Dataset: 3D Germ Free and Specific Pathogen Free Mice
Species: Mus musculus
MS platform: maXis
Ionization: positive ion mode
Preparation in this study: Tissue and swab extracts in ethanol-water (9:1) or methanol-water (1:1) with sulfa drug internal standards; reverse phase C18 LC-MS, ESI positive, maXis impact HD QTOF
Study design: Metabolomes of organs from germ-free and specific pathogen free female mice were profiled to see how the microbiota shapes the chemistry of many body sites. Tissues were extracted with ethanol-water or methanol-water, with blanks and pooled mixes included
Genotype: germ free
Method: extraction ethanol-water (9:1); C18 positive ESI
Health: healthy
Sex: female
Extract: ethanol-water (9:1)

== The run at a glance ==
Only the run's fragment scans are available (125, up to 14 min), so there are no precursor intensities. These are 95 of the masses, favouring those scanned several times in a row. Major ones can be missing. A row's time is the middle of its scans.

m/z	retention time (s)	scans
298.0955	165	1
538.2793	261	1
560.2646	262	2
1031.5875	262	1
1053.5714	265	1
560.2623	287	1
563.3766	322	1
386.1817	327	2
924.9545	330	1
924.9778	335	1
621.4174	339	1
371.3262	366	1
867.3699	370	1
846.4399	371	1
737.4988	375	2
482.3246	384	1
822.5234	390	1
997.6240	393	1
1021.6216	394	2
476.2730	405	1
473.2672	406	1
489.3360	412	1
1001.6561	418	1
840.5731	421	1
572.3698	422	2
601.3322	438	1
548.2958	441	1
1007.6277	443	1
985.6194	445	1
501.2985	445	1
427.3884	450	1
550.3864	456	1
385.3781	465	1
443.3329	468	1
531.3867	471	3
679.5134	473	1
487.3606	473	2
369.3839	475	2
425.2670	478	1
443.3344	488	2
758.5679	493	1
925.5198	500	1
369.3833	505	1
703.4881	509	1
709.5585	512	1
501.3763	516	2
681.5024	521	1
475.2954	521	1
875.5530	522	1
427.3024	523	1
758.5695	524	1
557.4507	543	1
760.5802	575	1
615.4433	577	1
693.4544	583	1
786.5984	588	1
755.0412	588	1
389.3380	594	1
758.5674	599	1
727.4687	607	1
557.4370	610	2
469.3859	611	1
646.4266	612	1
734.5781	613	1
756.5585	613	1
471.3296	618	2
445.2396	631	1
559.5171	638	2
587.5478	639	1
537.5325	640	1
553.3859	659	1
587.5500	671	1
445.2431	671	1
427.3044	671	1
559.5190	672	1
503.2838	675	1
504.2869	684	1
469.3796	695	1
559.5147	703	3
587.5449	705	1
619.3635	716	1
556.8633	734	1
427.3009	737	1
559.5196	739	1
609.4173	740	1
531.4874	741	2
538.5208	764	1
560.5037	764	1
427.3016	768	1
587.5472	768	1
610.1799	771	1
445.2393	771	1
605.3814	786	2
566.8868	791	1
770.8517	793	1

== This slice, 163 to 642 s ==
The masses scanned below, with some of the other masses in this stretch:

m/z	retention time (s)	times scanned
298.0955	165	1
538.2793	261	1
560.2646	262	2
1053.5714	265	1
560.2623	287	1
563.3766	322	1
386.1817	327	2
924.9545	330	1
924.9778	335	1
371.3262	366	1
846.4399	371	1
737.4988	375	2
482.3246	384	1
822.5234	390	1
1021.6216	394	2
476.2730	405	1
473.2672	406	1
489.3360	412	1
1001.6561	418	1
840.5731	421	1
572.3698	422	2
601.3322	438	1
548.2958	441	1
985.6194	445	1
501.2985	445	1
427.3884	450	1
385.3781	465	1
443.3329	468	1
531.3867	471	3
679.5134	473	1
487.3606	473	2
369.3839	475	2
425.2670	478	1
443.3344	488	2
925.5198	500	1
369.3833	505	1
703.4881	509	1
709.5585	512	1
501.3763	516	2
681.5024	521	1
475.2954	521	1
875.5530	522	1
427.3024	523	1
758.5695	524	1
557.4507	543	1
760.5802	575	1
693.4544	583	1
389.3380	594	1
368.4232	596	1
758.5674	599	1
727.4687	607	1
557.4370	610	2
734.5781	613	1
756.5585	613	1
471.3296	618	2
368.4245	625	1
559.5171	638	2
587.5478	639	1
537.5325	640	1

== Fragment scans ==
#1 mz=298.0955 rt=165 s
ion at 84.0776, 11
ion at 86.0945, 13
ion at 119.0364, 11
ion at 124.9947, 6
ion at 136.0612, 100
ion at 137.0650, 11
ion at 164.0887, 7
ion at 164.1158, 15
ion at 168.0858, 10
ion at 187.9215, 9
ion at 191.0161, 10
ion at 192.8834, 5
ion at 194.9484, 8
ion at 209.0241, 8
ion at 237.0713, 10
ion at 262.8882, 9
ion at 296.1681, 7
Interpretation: Ion formula probably C11H16N5O3S+. A better scan would help confirm this. (p = 0.53).
Ranked candidates for C11H15N5O3S [M+H]+:
- 0.15 5'-methylthioadenosine, CSCC1OC(n2cnc3c(N)ncnc32)C(O)C1O
- 0.85 none of these
Peak assignments:
- 136.0612: C5H6N5+ (C6H10O3S lost)
- 119.0364: C7H5NO+•

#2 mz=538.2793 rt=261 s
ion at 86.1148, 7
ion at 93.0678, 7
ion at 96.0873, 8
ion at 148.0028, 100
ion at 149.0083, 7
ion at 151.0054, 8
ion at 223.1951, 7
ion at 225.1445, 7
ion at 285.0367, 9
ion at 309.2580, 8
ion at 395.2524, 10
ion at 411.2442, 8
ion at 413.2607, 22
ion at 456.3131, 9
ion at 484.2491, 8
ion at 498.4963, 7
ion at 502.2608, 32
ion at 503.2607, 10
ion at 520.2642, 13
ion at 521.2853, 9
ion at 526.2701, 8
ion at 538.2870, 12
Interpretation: Ion C26H45NNaO7S+, likely [M+Na]+ of C26H45NO7S; structure open. (p = 0.71).
Peak assignments:
- 538.2870: C26H45NNaO7S+ (precursor)
- 413.2607: C22H39NO4S+•
- 151.0054: C4H7O4S+

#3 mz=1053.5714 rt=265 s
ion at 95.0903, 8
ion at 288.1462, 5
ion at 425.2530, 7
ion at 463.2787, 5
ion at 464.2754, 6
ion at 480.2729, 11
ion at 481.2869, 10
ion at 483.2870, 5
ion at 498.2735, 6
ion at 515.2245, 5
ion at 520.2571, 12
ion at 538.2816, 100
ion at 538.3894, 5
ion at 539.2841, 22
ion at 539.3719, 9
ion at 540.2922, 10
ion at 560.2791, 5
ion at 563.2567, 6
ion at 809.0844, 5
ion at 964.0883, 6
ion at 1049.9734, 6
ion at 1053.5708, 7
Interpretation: Elutes with scan 2, and together they fit one molecule, C26H45NO7S, as [M+Na]+ there and [2M+Na]+ here. That would make the ion C52H90N2NaO14S2+.

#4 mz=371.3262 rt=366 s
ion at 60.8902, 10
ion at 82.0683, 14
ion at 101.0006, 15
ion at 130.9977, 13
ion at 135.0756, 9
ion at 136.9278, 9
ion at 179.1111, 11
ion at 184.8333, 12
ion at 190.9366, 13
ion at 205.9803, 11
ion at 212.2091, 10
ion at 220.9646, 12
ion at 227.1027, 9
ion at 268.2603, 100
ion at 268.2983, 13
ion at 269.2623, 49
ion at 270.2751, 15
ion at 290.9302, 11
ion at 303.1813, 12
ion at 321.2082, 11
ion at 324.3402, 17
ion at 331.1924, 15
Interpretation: Composition C21H43N2O3+; not identified further. A better scan would help confirm this. Some main peaks are unassigned, so the spectrum may be mixed.

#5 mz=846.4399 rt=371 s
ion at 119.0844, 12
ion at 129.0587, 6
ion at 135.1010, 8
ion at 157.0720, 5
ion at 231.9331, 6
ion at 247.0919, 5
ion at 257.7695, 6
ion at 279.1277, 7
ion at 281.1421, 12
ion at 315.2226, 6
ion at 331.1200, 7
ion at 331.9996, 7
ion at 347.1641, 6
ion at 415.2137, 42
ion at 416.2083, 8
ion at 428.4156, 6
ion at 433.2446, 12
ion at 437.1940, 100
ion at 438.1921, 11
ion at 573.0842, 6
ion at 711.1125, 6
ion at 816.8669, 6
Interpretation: Ion formula probably C48H64NO12+. Another ion of the same compound would help confirm this. (p = 0.71).
Peak assignments:
- 438.1921: C25H28NO6+
- 437.1940: C26H29O6+
- 433.2446: C21H37O9+
- 416.2083: C23H30NO6+
- 347.1641: C23H23O3+
- 281.1421: C18H19NO2+•
- 135.1010: C6H15O3+

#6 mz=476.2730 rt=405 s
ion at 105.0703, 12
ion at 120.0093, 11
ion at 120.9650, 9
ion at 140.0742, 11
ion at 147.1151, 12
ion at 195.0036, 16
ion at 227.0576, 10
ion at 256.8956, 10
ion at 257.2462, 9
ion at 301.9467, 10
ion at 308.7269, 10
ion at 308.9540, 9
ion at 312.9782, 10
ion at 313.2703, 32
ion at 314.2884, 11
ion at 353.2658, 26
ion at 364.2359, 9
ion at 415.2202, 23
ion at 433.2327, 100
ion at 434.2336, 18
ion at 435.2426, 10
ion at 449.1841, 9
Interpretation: A weak lead: LPE 16:0, C21H44NO7P, [M+Na]+. (p = 0.54).
Peak assignments:
- 433.2327: C19H39NaO7P+ (C2H5N lost)
- 415.2202: C19H37NaO6P+ (C2H7NO lost)
- 353.2658: C19H38NaO4+ (C2H6NO3P lost)
- 257.2462: C16H33O2+
- 195.0036: C3H9NaO6P+
- 105.0703: C8H9+

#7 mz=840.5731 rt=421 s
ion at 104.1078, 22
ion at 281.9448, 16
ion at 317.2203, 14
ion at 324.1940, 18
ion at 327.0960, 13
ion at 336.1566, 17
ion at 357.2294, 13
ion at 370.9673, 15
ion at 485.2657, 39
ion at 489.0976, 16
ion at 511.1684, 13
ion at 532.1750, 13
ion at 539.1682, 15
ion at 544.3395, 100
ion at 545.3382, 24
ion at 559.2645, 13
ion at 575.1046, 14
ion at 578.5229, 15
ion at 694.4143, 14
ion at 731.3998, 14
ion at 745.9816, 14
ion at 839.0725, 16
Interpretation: Ion formula probably C46H83NO10P+.

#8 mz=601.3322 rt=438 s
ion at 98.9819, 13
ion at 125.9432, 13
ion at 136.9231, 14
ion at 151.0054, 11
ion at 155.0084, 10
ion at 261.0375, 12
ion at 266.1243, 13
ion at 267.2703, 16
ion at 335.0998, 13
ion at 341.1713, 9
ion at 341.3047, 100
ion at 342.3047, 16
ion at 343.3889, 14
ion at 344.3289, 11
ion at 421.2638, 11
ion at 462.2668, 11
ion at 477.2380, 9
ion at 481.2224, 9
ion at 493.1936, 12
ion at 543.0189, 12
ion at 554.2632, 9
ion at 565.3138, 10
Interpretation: Ion formula probably C27H54O12P+. A better scan would help confirm this.

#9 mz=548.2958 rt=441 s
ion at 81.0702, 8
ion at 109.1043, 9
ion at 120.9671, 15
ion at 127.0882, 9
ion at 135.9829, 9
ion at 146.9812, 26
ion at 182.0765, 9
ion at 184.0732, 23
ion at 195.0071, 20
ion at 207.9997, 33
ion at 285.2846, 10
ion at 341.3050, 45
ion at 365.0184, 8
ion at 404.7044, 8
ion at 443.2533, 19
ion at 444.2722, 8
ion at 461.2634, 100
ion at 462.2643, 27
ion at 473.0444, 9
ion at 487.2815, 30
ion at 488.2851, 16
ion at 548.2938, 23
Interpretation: A weak lead: LPS 18:0, C24H48NO9P, [M+Na]+. (p = 0.60).
Peak assignments:
- 548.2938: C24H48NNaO9P+ (precursor)
- 487.2815: C23H45NaO7P+ (CH3NO2 lost)
- 341.3050: C21H41O3+
- 146.9812: C2H5NaO4P+
- 81.0702: C6H9+

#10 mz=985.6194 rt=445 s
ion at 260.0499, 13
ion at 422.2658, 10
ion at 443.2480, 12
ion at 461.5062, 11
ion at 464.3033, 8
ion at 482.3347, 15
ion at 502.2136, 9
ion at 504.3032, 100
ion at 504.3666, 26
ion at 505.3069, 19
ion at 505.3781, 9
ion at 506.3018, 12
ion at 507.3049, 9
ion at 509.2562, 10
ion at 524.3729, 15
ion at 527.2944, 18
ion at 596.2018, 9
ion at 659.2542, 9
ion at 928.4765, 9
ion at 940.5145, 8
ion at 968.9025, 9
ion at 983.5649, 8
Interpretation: Ion formula probably C46H96N2NaO14P2+. A better scan would help confirm this. (p = 0.77).
Peak assignments:
- 659.2542: C25H50NaO14P2+
- 461.5062: C33H65+

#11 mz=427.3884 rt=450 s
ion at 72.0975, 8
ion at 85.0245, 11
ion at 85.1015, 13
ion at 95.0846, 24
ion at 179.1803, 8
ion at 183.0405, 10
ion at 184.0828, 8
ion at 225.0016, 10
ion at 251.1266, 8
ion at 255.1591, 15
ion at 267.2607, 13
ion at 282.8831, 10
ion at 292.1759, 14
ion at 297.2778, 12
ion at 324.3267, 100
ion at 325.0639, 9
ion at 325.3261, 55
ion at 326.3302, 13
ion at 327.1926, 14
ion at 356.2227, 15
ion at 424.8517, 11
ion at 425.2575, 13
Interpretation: Ion C25H51N2O3+, likely [M+H]+ of C25H50N2O3; structure open. Some main peaks are unassigned, so the spectrum may be mixed.

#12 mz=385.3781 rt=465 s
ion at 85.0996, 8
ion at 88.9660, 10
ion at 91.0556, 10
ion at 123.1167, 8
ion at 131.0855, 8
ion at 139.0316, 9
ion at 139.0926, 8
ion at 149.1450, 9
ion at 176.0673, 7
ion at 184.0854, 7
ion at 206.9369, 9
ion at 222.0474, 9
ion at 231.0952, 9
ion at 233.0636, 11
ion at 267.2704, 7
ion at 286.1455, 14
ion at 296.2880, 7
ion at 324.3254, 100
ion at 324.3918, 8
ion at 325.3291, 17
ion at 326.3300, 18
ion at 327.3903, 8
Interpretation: Ion formula probably C23H49N2O2+. (p = 0.56).
Ranked candidates for C23H48N2O2 [M+H]+:
- 0.14 N,N-dimethyl-3-(octadecanoylamino)propan-1-amine oxide, CCCCCCCCCCCCCCCCCC(=O)NCCC[N+](C)(C)[O-]
- 0.86 none of these
Peak assignments:
- 324.3254: C21H42NO+ (C2H7NO lost)
- 131.0855: C10H11+
- 123.1167: C9H15+

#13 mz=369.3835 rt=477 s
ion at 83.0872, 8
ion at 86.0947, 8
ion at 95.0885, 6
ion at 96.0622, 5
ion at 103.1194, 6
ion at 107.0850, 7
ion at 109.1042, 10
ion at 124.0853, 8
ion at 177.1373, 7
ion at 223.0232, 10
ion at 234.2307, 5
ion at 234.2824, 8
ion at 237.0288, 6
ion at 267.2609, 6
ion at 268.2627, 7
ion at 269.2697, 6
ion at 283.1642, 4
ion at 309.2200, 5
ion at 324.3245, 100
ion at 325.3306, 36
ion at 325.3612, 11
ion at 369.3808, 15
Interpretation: Ion C23H49N2O+, likely [M+H]+ of C23H48N2O; structure open. (p = 0.83).
Ranked candidates for C23H48N2O [M+H]+:
- 0.39 Stearamidopropyl dimethylamine, CCCCCCCCCCCCCCCCCC(=O)NCCCN(C)C
- 0.19 N-[3-(dimethylamino)propyl]-16-methylheptadecanamide, CC(C)CCCCCCCCCCCCCCC(=O)NCCCN(C)C
- 0.07 N-[1-(dimethylamino)propan-2-yl]octadecanamide, CCCCCCCCCCCCCCCCCC(=O)NC(C)CN(C)C
- 0.35 none of these
Peak assignments:
- 369.3808: C23H49N2O+ (precursor)
- 324.3245: C21H42NO+ (C2H7N lost)
- 268.2627: C17H34NO+ (C6H15N lost)
- 107.0850: C8H11+

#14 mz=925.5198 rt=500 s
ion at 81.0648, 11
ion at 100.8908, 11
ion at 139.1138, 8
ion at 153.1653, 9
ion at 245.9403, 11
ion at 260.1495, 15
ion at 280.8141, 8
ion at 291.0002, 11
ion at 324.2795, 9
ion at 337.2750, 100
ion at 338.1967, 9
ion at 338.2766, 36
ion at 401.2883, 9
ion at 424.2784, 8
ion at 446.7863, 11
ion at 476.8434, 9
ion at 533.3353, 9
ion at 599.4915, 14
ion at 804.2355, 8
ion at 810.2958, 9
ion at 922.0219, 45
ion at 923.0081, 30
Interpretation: Likely CCCCCC=CCC=CCCCCCCCC(=O)OCC(O)COP(=O)(O)OCC(O)COP(=O)(O)OCC(O)COC(=O)CCCCCCCC=CCC=CCCCCC or a close isomer (C45H82O15P2, [M+H]+).

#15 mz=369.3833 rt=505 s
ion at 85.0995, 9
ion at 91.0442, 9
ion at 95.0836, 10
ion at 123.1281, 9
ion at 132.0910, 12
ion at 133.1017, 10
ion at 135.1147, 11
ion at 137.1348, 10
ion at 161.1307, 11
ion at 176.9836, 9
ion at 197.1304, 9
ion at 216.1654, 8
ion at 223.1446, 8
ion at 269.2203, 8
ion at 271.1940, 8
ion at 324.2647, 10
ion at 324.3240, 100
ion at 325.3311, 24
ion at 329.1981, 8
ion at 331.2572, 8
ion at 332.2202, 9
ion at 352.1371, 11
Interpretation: Ion formula probably C23H49N2O+.

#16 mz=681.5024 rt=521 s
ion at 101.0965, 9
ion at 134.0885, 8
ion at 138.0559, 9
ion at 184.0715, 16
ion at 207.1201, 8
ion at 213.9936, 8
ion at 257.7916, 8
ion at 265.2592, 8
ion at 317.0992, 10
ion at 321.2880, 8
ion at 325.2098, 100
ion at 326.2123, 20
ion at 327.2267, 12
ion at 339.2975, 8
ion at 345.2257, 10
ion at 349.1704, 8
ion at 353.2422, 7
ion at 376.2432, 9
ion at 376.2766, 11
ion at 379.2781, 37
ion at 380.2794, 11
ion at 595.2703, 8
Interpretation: Low-mass fragments fit 138.0559 C7H8NO2+, 101.0965 C6H13O+. No confident formula. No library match.

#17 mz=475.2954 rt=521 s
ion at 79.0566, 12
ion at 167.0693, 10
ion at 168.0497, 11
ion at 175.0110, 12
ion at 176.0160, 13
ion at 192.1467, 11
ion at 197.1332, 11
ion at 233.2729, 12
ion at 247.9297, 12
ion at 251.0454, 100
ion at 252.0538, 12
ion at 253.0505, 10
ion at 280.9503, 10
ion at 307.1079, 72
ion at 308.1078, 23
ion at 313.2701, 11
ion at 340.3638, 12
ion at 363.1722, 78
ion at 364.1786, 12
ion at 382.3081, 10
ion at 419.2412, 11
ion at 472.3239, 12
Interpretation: Ion formula probably C28H44O4P+. (p = 0.79).
Ranked candidates for C28H43O4P [M+H]+:
- 0.20 CC(C)(C)CC(C)(C)c1ccc(OP(=O)(O)Oc2ccc(C(C)(C)CC(C)(C)C)cc2)cc1
- 0.16 bis(4-tert-butylphenyl) 2-ethylhexyl phosphate, CCCCC(CC)COP(=O)(Oc1ccc(C(C)(C)C)cc1)Oc1ccc(C(C)(C)C)cc1
- 0.05 bis(4-octylphenyl) hydrogen phosphate, CCCCCCCCc1ccc(OP(=O)(O)Oc2ccc(CCCCCCCC)cc2)cc1
- 0.04 bis(2,4-ditert-butylphenyl) hydrogen phosphate, CC(C)(C)c1ccc(OP(=O)(O)Oc2ccc(C(C)(C)C)cc2C(C)(C)C)c(C(C)(C)C)c1
- 0.04 2-hexyldecyl diphenyl phosphate, CCCCCCCCC(CCCCCC)COP(=O)(Oc1ccccc1)Oc1ccccc1
- 0.51 none of these
Peak assignments:
- 363.1722: C20H28O4P+ (C8H16 lost)
- 307.1079: C16H20O4P+ (C12H24 lost)
- 252.0538: C12H13O4P+•
- 251.0454: C12H12O4P+
- 197.1332: C15H17+

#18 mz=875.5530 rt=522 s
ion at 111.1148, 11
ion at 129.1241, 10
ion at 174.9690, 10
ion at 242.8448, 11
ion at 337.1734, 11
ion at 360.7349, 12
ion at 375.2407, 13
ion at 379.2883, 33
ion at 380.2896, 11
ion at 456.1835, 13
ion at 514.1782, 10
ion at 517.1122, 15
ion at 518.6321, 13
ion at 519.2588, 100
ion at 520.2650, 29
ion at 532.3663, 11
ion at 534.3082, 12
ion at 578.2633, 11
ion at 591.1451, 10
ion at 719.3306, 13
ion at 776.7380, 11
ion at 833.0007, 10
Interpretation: Ion formula probably C46H81N2NaO10P+. Another ion of the same compound would help confirm this.

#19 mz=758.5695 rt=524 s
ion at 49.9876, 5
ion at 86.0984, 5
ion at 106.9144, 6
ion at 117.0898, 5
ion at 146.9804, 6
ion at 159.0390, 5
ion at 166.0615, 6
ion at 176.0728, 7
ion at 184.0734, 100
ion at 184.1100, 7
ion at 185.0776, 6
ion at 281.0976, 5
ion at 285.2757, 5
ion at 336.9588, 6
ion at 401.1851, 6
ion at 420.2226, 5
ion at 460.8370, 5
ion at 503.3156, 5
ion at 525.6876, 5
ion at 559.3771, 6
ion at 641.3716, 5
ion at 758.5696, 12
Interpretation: Probably PC 34:2, C42H80NO8P, as [M+H]+. (p = 0.74).
Peak assignments:
- 758.5696: C42H81NO8P+ (precursor)
- 559.3771: C30H56O7P+ (C12H25NO lost)
- 503.3156: C26H48O7P+
- 401.1851: C23H30O4P+
- 184.1100: C6H19NO3P+
- 184.0734: C5H15NO4P+

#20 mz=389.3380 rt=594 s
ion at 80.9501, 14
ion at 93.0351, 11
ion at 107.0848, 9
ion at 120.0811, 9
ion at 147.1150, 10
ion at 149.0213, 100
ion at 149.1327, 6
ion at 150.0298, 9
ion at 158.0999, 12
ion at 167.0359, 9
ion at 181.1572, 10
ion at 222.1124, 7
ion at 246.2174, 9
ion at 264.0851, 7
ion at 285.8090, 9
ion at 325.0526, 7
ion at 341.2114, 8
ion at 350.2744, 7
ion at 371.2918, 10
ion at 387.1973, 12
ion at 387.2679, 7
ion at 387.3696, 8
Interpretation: Low-mass fragments fit 149.1327 C11H17+, 120.0811 C8H10N+, 107.0848 C8H11+. No confident formula. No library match.

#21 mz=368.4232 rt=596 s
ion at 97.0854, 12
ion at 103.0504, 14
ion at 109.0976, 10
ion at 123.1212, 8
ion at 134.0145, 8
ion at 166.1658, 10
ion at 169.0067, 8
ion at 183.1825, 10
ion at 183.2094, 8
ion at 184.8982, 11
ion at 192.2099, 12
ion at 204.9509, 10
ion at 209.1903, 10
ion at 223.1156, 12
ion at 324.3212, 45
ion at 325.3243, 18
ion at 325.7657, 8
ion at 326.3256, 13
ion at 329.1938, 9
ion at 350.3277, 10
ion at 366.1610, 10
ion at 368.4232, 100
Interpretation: Ion formula probably C25H54N+. A better scan would help confirm this. Some main peaks are unassigned, so the spectrum may be mixed.

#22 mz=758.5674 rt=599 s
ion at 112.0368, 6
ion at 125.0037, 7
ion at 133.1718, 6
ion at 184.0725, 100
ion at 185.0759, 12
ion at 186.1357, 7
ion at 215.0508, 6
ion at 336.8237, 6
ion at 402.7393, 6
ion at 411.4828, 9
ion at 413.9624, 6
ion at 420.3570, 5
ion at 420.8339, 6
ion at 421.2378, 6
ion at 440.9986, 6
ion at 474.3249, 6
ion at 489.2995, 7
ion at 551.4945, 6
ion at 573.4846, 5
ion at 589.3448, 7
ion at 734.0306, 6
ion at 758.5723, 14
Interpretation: Probably PC 34:2, C42H80NO8P, as [M+H]+. (p = 0.74).
Peak assignments:
- 758.5723: C42H81NO8P+ (precursor)
- 573.4846: C37H65O4+
- 489.2995: C25H46O7P+
- 184.0725: C5H15NO4P+

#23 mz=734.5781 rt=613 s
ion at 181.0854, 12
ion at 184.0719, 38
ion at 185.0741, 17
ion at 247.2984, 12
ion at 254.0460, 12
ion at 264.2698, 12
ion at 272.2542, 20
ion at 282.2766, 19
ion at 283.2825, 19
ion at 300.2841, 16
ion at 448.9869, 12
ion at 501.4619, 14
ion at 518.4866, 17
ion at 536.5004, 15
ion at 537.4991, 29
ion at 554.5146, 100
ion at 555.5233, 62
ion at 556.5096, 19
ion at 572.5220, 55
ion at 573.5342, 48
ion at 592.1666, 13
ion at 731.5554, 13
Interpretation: Neutral losses: C6H12O6 to 554.5146. No confident formula. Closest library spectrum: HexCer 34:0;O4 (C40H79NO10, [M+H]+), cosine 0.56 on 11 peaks; too weak to name it.

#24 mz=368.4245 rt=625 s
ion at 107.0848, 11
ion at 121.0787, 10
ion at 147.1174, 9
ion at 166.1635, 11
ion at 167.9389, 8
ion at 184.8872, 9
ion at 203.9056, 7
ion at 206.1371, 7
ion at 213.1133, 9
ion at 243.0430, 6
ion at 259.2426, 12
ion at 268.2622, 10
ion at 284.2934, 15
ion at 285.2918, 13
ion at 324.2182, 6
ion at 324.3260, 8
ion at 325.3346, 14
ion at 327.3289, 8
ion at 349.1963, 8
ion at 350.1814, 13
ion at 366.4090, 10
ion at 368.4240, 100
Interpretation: Ion formula probably C25H54N+. A better scan would help confirm this.

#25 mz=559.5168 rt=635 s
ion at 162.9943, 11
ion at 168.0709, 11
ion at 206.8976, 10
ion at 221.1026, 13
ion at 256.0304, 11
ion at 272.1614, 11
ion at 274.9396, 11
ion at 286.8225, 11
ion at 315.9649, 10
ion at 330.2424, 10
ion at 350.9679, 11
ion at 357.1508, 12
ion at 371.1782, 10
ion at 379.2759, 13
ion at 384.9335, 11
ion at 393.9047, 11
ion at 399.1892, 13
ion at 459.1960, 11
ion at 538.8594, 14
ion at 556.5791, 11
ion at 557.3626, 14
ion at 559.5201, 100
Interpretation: Ion formula probably C34H68N2NaO2+. Another ion of the same compound would help confirm this. Some main peaks are unassigned, so the spectrum may be mixed.

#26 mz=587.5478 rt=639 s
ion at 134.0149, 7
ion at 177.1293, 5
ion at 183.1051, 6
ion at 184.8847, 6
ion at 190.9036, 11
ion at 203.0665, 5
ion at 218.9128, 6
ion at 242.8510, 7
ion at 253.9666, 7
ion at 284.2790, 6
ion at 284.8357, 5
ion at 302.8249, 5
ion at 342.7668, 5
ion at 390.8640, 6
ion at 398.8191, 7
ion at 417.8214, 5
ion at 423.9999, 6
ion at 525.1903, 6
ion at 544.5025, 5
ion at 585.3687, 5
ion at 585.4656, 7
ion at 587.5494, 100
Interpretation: Ion formula probably C36H72N2NaO2+. Another ion of the same compound would help confirm this.

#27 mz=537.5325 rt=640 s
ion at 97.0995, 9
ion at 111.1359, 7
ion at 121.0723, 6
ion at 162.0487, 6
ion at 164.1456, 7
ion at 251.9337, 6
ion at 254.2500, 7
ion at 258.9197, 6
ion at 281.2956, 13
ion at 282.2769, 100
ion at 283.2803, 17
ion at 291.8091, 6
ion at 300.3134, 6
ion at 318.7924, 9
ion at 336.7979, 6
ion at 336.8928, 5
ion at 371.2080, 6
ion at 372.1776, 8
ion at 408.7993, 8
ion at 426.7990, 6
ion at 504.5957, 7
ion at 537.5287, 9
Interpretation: Ion formula probably C34H69N2O2+. A better scan would help confirm this.

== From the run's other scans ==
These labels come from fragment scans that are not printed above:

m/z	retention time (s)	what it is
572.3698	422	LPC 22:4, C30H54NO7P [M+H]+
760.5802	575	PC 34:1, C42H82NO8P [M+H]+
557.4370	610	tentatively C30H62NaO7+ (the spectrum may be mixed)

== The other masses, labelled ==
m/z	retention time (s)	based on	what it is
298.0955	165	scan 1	tentatively C11H16N5O3S+
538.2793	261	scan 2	probably C26H45NO7S [M+Na]+
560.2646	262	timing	probably [M+2Na-H]+ of the molecule that gives 538.2793 (C26H45NO7S)
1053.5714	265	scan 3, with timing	probably [2M+Na]+ of the molecule that gives 538.2793 (C26H45NO7S)
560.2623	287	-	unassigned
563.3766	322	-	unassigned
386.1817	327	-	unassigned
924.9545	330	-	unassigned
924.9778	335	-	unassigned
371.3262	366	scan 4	probably C21H43N2O3+ (the spectrum may be mixed)
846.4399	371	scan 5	tentatively C48H64NO12+
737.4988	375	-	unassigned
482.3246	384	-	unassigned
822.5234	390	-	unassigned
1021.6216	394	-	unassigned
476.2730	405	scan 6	tentatively LPE 16:0, C21H44NO7P [M+Na]+
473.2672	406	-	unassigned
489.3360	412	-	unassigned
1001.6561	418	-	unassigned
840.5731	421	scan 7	tentatively C46H83NO10P+
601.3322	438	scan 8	tentatively C27H54O12P+
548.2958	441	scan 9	tentatively LPS 18:0, C24H48NO9P [M+Na]+
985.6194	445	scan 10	tentatively C46H96N2NaO14P2+
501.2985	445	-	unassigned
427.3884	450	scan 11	probably C25H50N2O3 [M+H]+ (the spectrum may be mixed)
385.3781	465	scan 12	tentatively C23H49N2O2+
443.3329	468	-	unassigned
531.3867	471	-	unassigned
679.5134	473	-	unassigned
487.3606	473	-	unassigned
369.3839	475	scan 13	probably C23H48N2O [M+H]+
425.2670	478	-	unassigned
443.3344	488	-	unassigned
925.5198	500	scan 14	likely CCCCCC=CCC=CCCCCCCCC(=O)OCC(O)COP(=O)(O)OCC(O)COP(=O)(O)OCC(O)COC(=O)CCCCCCCC=CCC=CCCCCC or an isomer, C45H82O15P2 [M+H]+
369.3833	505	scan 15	tentatively C23H49N2O+
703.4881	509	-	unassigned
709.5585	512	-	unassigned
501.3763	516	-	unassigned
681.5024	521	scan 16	unassigned
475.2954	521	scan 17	tentatively C28H44O4P+
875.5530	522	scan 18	tentatively C46H81N2NaO10P+
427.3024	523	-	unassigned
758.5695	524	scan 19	likely PC 34:2, C42H80NO8P [M+H]+
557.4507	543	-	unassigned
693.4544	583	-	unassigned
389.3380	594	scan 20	unassigned
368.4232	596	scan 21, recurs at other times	tentatively C25H54N+ (the spectrum may be mixed) (perhaps background, or a peak's tail)
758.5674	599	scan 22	likely PC 34:2, C42H80NO8P [M+H]+
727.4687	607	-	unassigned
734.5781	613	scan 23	unassigned
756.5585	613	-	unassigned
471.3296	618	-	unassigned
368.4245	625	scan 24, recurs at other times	tentatively C25H54N+ (perhaps background, or a peak's tail)
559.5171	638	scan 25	tentatively C34H68N2NaO2+ (the spectrum may be mixed)
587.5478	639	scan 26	tentatively C36H72N2NaO2+
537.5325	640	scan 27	tentatively C34H69N2O2+

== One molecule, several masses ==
- At 261 s, 3 masses probably come from one molecule, C26H45NO7S: 538.2793 [M+Na]+, 560.2646 [M+2Na-H]+ and 1053.5714 [2M+Na]+.